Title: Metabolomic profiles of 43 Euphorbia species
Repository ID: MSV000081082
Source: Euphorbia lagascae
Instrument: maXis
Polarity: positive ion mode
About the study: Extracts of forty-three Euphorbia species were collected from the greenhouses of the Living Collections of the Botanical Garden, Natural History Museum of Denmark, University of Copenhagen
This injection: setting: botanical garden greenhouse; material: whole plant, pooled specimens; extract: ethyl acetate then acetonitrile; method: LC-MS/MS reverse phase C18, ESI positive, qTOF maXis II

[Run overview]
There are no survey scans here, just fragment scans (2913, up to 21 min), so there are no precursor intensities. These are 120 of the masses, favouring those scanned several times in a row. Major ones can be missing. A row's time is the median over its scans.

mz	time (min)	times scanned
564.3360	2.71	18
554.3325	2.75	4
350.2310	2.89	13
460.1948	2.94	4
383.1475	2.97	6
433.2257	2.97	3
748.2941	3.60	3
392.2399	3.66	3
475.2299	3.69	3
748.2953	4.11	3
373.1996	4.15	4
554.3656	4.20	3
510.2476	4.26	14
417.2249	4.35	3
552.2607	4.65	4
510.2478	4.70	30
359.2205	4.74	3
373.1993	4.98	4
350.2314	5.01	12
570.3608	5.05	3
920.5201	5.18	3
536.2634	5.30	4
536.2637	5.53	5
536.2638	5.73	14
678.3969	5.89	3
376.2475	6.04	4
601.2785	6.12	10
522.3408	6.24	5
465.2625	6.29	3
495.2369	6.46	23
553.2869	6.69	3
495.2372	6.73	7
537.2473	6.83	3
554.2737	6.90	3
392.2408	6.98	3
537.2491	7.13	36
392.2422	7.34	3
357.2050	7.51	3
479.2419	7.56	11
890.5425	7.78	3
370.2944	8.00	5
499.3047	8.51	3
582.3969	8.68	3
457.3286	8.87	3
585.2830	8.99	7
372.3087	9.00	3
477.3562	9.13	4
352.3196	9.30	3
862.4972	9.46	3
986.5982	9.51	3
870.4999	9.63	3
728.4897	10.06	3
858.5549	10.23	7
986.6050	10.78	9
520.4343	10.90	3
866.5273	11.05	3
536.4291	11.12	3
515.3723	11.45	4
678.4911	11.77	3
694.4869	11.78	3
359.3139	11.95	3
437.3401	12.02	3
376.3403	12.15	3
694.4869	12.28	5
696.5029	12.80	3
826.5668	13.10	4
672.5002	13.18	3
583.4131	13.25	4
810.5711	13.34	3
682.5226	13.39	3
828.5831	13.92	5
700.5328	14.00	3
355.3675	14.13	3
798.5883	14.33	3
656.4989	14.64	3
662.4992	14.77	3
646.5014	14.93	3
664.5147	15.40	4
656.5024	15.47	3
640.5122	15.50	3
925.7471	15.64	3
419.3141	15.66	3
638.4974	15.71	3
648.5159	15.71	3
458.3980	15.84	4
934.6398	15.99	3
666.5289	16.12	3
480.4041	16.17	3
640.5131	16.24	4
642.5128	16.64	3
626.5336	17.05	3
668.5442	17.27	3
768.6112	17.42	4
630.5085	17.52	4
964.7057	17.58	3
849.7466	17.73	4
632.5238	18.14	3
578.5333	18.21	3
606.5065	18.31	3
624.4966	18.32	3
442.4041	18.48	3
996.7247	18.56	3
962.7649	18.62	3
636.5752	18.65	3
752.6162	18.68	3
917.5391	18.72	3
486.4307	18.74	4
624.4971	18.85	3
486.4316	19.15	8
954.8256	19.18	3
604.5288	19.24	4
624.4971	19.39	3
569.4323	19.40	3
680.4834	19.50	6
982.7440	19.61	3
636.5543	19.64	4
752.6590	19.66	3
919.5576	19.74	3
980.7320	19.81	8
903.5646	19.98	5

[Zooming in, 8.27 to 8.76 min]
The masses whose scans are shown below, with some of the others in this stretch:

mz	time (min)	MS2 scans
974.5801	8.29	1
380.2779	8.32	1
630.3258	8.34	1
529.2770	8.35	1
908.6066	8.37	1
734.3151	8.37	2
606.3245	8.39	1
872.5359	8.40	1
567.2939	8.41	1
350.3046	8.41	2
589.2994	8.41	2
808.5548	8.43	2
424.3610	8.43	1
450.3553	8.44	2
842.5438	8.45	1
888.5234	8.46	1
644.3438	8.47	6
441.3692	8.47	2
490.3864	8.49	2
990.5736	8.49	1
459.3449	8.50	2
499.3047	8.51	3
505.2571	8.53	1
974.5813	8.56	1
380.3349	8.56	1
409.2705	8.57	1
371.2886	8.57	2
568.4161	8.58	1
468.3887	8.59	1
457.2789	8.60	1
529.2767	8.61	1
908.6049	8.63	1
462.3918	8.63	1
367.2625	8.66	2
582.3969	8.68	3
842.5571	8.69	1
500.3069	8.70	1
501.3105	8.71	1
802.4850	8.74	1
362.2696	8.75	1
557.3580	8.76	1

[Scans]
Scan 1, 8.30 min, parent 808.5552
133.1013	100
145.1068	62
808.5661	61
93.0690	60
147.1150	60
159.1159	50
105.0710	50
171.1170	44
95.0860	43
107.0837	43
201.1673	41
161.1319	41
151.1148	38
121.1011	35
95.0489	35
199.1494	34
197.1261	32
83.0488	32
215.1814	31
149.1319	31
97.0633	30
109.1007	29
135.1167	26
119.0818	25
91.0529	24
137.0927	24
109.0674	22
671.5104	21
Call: Small ions: 159.1159 C12H15+, 145.1068 C5H13N4O+, 109.1007 C8H13+, 95.0489 C6H7O+, 93.0690 C7H9+, 91.0529 C7H7+, 83.0488 C5H7O+.

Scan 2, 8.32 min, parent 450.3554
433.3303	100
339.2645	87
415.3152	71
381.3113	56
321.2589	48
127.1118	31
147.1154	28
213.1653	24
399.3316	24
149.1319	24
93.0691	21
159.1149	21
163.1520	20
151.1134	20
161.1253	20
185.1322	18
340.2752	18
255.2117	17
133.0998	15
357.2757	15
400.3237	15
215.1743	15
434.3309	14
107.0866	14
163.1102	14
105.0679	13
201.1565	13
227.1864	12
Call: Ion formula C27H48NO4+; adduct and structure open. (p = 0.93).
Fragment ions: m/z 93.0691 C7H9+ | m/z 159.1149 C12H15+ | m/z 163.1102 C11H15O+ | m/z 339.2645 C24H35O+ | m/z 340.2752 C24H36O+• | m/z 357.2757 C24H37O2+ | m/z 415.3152 C27H43O3+ (loss of H2O + NH3) | m/z 433.3303 C27H45O4+ (loss of NH3)

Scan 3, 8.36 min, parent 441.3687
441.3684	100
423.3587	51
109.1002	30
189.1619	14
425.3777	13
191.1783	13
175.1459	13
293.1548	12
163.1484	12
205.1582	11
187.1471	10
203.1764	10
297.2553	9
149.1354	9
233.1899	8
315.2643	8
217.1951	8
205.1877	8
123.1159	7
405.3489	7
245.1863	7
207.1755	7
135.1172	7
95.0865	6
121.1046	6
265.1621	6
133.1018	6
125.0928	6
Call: Formula candidates: C30H49O2+ 0.60. If C30H49O2+: peaks explained: 423.3587 C30H47O+, 405.3489 C30H45+, 315.2643 C22H35O+, 297.2553 C22H33+, 205.1582 C14H21O+, 191.1783 C14H23+, 189.1619 C14H21+, 187.1471 C14H19+, 175.1459 C13H19+, 123.1159 C9H15+, 109.1002 C8H13+.

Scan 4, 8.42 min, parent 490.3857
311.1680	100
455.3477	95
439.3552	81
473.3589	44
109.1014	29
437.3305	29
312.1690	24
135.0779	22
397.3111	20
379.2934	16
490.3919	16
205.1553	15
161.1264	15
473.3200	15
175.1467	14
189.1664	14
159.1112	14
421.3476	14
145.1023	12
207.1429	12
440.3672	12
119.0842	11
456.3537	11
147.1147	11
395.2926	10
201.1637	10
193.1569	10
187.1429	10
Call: Best ion formula, uncertain: C30H52NO4+. This scan alone may not settle the call.

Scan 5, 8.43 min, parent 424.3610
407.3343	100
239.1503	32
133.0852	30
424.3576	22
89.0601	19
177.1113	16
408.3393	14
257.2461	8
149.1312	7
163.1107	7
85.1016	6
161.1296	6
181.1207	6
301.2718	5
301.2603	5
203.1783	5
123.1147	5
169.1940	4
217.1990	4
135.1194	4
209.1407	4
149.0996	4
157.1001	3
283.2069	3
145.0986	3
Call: Likely Laureth-5, CCCCCCCCCCCCOCCOCCOCCOCCOCCO or a close isomer (C22H46O6, [M+NH4]+). (p = 0.77). Class: Organooxygen compounds.
Fragment ions: m/z 163.1107 C11H15O+ | m/z 169.1940 C12H25+ | m/z 181.1207 C11H17O2+ | m/z 203.1783 C15H23+ | m/z 407.3343 C22H47O6+ (loss of NH3) | m/z 424.3576 C22H50NO6+ precursor

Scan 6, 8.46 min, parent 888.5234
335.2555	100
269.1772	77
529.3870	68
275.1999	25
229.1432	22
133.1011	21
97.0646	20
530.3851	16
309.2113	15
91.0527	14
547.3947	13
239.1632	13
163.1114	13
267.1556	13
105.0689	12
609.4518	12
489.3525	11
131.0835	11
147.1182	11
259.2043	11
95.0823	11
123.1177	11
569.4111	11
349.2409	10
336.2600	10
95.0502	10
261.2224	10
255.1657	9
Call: Small ions: 105.0689 C8H9+, 97.0646 C6H9O+, 91.0527 C7H7+.

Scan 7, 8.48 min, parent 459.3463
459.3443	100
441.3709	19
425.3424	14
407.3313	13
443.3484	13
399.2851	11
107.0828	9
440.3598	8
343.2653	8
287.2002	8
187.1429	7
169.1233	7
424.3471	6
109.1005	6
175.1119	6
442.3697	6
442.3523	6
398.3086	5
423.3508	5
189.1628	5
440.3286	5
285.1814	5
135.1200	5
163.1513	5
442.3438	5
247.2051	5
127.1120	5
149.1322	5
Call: Best ion formula, uncertain: C29H47O4+.

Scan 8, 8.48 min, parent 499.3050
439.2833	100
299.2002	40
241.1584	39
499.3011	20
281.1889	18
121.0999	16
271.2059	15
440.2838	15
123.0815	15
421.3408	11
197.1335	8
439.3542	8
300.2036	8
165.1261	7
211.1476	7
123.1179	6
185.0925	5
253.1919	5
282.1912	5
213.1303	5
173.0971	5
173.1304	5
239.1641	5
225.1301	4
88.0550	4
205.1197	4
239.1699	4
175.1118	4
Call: [M+H]+ of C30H42O6; a weak lead is Euphohelioscopin A, CCCC=CC=CC(=O)OC1CC2C(C=C(C)C(=O)C3(OC(C)=O)CC(C)C(O)C3C=C1C)C2(C)C or something close to it.

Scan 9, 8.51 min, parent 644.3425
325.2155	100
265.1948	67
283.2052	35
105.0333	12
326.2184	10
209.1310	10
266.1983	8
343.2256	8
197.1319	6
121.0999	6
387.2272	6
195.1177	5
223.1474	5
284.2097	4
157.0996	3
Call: Likely formula C35H46O10 ([M+NH4]+, ion C35H50NO10+). (p = 0.92).
Fragment ions: m/z 105.0333 C7H5O+ | m/z 197.1319 C15H17+ | m/z 209.1310 C16H17+ | m/z 223.1474 C17H19+ | m/z 325.2155 C22H29O2+ | m/z 343.2256 C22H31O3+ | m/z 387.2272 C27H31O2+

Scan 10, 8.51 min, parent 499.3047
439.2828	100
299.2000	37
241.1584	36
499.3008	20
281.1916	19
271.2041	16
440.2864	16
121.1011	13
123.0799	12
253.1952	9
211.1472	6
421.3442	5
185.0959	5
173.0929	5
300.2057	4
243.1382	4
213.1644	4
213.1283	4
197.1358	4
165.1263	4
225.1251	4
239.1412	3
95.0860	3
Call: [M+H]+ of C30H42O6; a weak lead is Euphohelioscopin A, CCCC=CC=CC(=O)OC1CC2C(C=C(C)C(=O)C3(OC(C)=O)CC(C)C(O)C3C=C1C)C2(C)C or something close to it. (p = 0.51). Class: Prenol lipids. This scan alone may not settle the call.
Ranked candidates for C30H42O6 [M+H]+: Euphohelioscopin A, CCCC=CC=CC(=O)OC1CC2C(C=C(C)C(=O)C3(OC(C)=O)CC(C)C(O)C3C=C1C)C2(C)C (0.32) | other (0.68)
Fragment ions: m/z 123.0799 C8H11O+ | m/z 165.1263 C11H17O+ | m/z 211.1472 C16H19+ | m/z 225.1251 C16H17O+ | m/z 271.2041 C19H27O+ | m/z 439.2828 C28H39O4+ (loss of C2H4O2) | m/z 499.3008 C30H43O6+ precursor

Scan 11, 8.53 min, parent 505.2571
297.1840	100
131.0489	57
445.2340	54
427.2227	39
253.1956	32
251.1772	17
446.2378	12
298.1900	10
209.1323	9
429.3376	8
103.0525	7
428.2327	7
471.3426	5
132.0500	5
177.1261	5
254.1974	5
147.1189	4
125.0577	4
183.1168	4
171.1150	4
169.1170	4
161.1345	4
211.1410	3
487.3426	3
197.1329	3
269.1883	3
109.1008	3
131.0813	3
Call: Best ion formula, uncertain: C31H37O6+. (p = 0.86). Class: Prenol lipids.
Fragment ions: m/z 103.0525 C8H7+ | m/z 125.0577 C7H9O2+ | m/z 131.0489 C9H7O+ | m/z 177.1261 C12H17O+ | m/z 251.1772 C19H23+ | m/z 297.1840 C20H25O2+ | m/z 427.2227 C29H31O3+ (loss of C2H6O3) | m/z 445.2340 C29H33O4+ (loss of C2H4O2)

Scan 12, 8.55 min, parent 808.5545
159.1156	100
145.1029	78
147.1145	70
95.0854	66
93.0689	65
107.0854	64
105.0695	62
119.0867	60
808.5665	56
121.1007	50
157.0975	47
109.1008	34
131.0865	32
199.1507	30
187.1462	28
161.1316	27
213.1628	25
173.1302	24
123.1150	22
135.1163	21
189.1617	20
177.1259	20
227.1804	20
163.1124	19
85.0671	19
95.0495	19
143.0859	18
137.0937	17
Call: Small ions: 159.1156 C12H15+, 123.1150 C9H15+, 109.1008 C8H13+, 107.0854 C8H11+, 105.0695 C8H9+, 95.0854 C7H11+, 93.0689 C7H9+.

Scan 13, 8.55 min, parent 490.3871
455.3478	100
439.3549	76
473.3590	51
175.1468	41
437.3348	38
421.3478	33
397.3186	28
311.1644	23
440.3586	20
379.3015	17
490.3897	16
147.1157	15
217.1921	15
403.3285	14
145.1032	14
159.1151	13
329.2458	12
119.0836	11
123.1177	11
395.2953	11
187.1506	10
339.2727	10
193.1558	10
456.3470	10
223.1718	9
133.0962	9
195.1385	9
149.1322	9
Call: Ion formula C30H52NO4+; adduct and structure open.

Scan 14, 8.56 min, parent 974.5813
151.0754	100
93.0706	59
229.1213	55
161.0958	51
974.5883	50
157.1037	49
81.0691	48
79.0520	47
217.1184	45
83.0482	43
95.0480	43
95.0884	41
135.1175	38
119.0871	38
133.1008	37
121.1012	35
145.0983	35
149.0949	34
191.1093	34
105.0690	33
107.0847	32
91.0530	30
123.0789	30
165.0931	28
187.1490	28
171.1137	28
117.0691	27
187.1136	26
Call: Small ions: 117.0691 C9H9+, 107.0847 C8H11+, 105.0690 C8H9+, 91.0530 C7H7+, 81.0691 C6H9+.

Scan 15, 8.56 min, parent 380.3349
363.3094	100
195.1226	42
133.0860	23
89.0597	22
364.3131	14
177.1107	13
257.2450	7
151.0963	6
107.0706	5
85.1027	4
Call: Likely 3,6,9,12-Tetraoxatetracosan-1-ol, CCCCCCCCCCCCOCCOCCOCCOCCO or a close isomer (C20H42O5, [M+NH4]+). (p = 0.76). Class: Organooxygen compounds. This scan alone may not settle the call.
Fragment ions: m/z 363.3094 C20H43O5+ (loss of NH3)

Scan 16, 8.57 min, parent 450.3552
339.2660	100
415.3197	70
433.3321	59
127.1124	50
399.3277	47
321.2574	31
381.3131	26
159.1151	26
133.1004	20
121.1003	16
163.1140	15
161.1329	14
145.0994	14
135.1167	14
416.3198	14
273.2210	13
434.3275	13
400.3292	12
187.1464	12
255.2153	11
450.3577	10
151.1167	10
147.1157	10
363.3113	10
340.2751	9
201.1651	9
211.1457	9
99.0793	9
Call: Ion formula C27H48NO4+; adduct and structure open.

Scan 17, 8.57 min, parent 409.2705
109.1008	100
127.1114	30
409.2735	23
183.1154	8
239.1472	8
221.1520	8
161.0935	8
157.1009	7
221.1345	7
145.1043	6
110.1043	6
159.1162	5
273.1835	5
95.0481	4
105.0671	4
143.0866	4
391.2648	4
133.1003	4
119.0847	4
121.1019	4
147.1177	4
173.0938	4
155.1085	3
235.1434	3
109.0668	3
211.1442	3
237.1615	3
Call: Small ions: 159.1162 C12H15+, 127.1114 C8H15O+, 109.1008 C8H13+.

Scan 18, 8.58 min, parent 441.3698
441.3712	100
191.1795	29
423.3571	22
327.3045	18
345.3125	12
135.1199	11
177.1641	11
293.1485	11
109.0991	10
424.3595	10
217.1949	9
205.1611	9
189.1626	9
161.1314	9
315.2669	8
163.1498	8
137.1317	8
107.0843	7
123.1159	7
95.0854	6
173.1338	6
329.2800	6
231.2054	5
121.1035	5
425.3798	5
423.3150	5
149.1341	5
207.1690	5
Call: Ion formula C30H49O2+; adduct and structure open. May be an in-source fragment.

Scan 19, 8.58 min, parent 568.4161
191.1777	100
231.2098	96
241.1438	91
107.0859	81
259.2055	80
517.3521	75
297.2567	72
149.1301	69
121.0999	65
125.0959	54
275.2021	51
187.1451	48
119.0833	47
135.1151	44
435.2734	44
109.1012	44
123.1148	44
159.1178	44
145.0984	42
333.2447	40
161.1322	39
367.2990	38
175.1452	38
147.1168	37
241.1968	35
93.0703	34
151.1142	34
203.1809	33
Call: Small ions: 125.0959 C8H13O+, 109.1012 C8H13+.

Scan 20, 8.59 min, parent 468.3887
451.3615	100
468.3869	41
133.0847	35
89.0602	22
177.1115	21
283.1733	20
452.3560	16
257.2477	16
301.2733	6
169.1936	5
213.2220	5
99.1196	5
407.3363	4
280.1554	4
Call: [M+NH4]+ of C24H50O7; a weak lead is Hexaethylene glycol monododecyl ether, CCCCCCCCCCCCOCCOCCOCCOCCOCCOCCO or something close to it. (p = 0.69). Class: Organooxygen compounds.
Fragment ions: m/z 169.1936 C12H25+ | m/z 283.1733 C12H27O7+ | m/z 451.3615 C24H51O7+ (loss of NH3) | m/z 452.3560 C23H50NO7+ (loss of CH4) | m/z 468.3869 C24H54NO7+ precursor

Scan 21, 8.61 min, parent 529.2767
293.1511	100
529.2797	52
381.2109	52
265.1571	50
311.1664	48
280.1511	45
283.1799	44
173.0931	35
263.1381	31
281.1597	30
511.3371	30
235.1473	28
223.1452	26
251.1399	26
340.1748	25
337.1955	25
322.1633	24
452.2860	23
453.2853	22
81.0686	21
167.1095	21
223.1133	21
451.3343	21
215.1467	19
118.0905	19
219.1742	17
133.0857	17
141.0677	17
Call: Small ions: 81.0686 C6H9+.

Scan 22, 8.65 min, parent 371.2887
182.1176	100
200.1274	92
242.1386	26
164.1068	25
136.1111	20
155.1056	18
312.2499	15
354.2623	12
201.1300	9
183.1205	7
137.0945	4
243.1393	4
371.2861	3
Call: Small ions: 155.1056 C9H15O2+, 136.1111 C9H14N+.

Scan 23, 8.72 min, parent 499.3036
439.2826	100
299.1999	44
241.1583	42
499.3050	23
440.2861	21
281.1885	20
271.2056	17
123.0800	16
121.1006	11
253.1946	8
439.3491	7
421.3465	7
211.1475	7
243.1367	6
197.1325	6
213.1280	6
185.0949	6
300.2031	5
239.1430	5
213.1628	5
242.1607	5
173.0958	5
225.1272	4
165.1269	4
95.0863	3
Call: [M+H]+ of C30H42O6; a weak lead is Euphohelioscopin A, CCCC=CC=CC(=O)OC1CC2C(C=C(C)C(=O)C3(OC(C)=O)CC(C)C(O)C3C=C1C)C2(C)C or something close to it. (p = 0.51). Class: Prenol lipids.
Ranked candidates for C30H42O6 [M+H]+: Euphohelioscopin A, CCCC=CC=CC(=O)OC1CC2C(C=C(C)C(=O)C3(OC(C)=O)CC(C)C(O)C3C=C1C)C2(C)C (0.35) | other (0.65)
Fragment ions: m/z 123.0800 C8H11O+ | m/z 185.0949 C13H13O+ | m/z 211.1475 C16H19+ | m/z 213.1628 C16H21+ | m/z 243.1367 C16H19O2+ | m/z 281.1885 C20H25O+ | m/z 299.1999 C20H27O2+ | m/z 439.2826 C28H39O4+ (loss of C2H4O2) | m/z 499.3050 C30H43O6+ precursor

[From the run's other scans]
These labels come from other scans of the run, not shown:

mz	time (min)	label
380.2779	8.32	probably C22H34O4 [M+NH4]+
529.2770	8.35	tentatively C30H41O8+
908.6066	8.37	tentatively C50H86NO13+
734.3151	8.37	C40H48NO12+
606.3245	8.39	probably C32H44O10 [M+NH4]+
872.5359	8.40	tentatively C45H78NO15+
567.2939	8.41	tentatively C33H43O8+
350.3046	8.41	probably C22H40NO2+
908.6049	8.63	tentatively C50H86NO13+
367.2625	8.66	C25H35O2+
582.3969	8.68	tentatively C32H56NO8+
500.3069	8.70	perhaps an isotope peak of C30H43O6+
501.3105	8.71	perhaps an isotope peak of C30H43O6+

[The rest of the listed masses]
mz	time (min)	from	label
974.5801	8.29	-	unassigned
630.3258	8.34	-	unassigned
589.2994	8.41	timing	probably [M+H]+ of the molecule that gives 606.3245 (C32H44O10)
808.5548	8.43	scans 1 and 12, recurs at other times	unassigned (perhaps background, or a peak's tail)
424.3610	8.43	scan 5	likely Laureth-5 or an isomer, C22H46O6 [M+NH4]+, usually a lab contaminant
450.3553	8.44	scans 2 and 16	C27H48NO4+
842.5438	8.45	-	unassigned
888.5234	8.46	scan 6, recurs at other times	unassigned (perhaps background, or a peak's tail)
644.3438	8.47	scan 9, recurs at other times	probably C35H46O10 [M+NH4]+ (perhaps background, or a peak's tail)
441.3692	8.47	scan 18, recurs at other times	probably C30H49O2+ (perhaps background, or a peak's tail)
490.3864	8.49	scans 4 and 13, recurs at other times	tentatively C30H52NO4+ (perhaps background, or a peak's tail)
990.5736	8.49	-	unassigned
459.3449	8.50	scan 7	tentatively C29H47O4+
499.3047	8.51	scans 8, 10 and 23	tentatively Euphohelioscopin A or an isomer, C30H42O6 [M+H]+
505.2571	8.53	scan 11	tentatively C31H37O6+
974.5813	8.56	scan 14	unassigned
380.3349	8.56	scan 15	likely 3,6,9,12-Tetraoxatetracosan-1-ol or an isomer, C20H42O5 [M+NH4]+, usually a lab contaminant
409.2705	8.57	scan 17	unassigned
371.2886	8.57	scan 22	unassigned
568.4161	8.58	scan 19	unassigned
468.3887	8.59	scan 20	tentatively Hexaethylene glycol monododecyl ether or an isomer, C24H50O7 [M+NH4]+, usually a lab contaminant
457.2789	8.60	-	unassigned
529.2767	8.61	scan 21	unassigned
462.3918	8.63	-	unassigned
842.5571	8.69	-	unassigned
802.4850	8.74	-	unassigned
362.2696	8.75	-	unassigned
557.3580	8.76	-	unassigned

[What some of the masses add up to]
- At 8.39 min, 2 masses probably come from one molecule, C32H44O10: 606.3245 [M+NH4]+ and 589.2994 [M+H]+.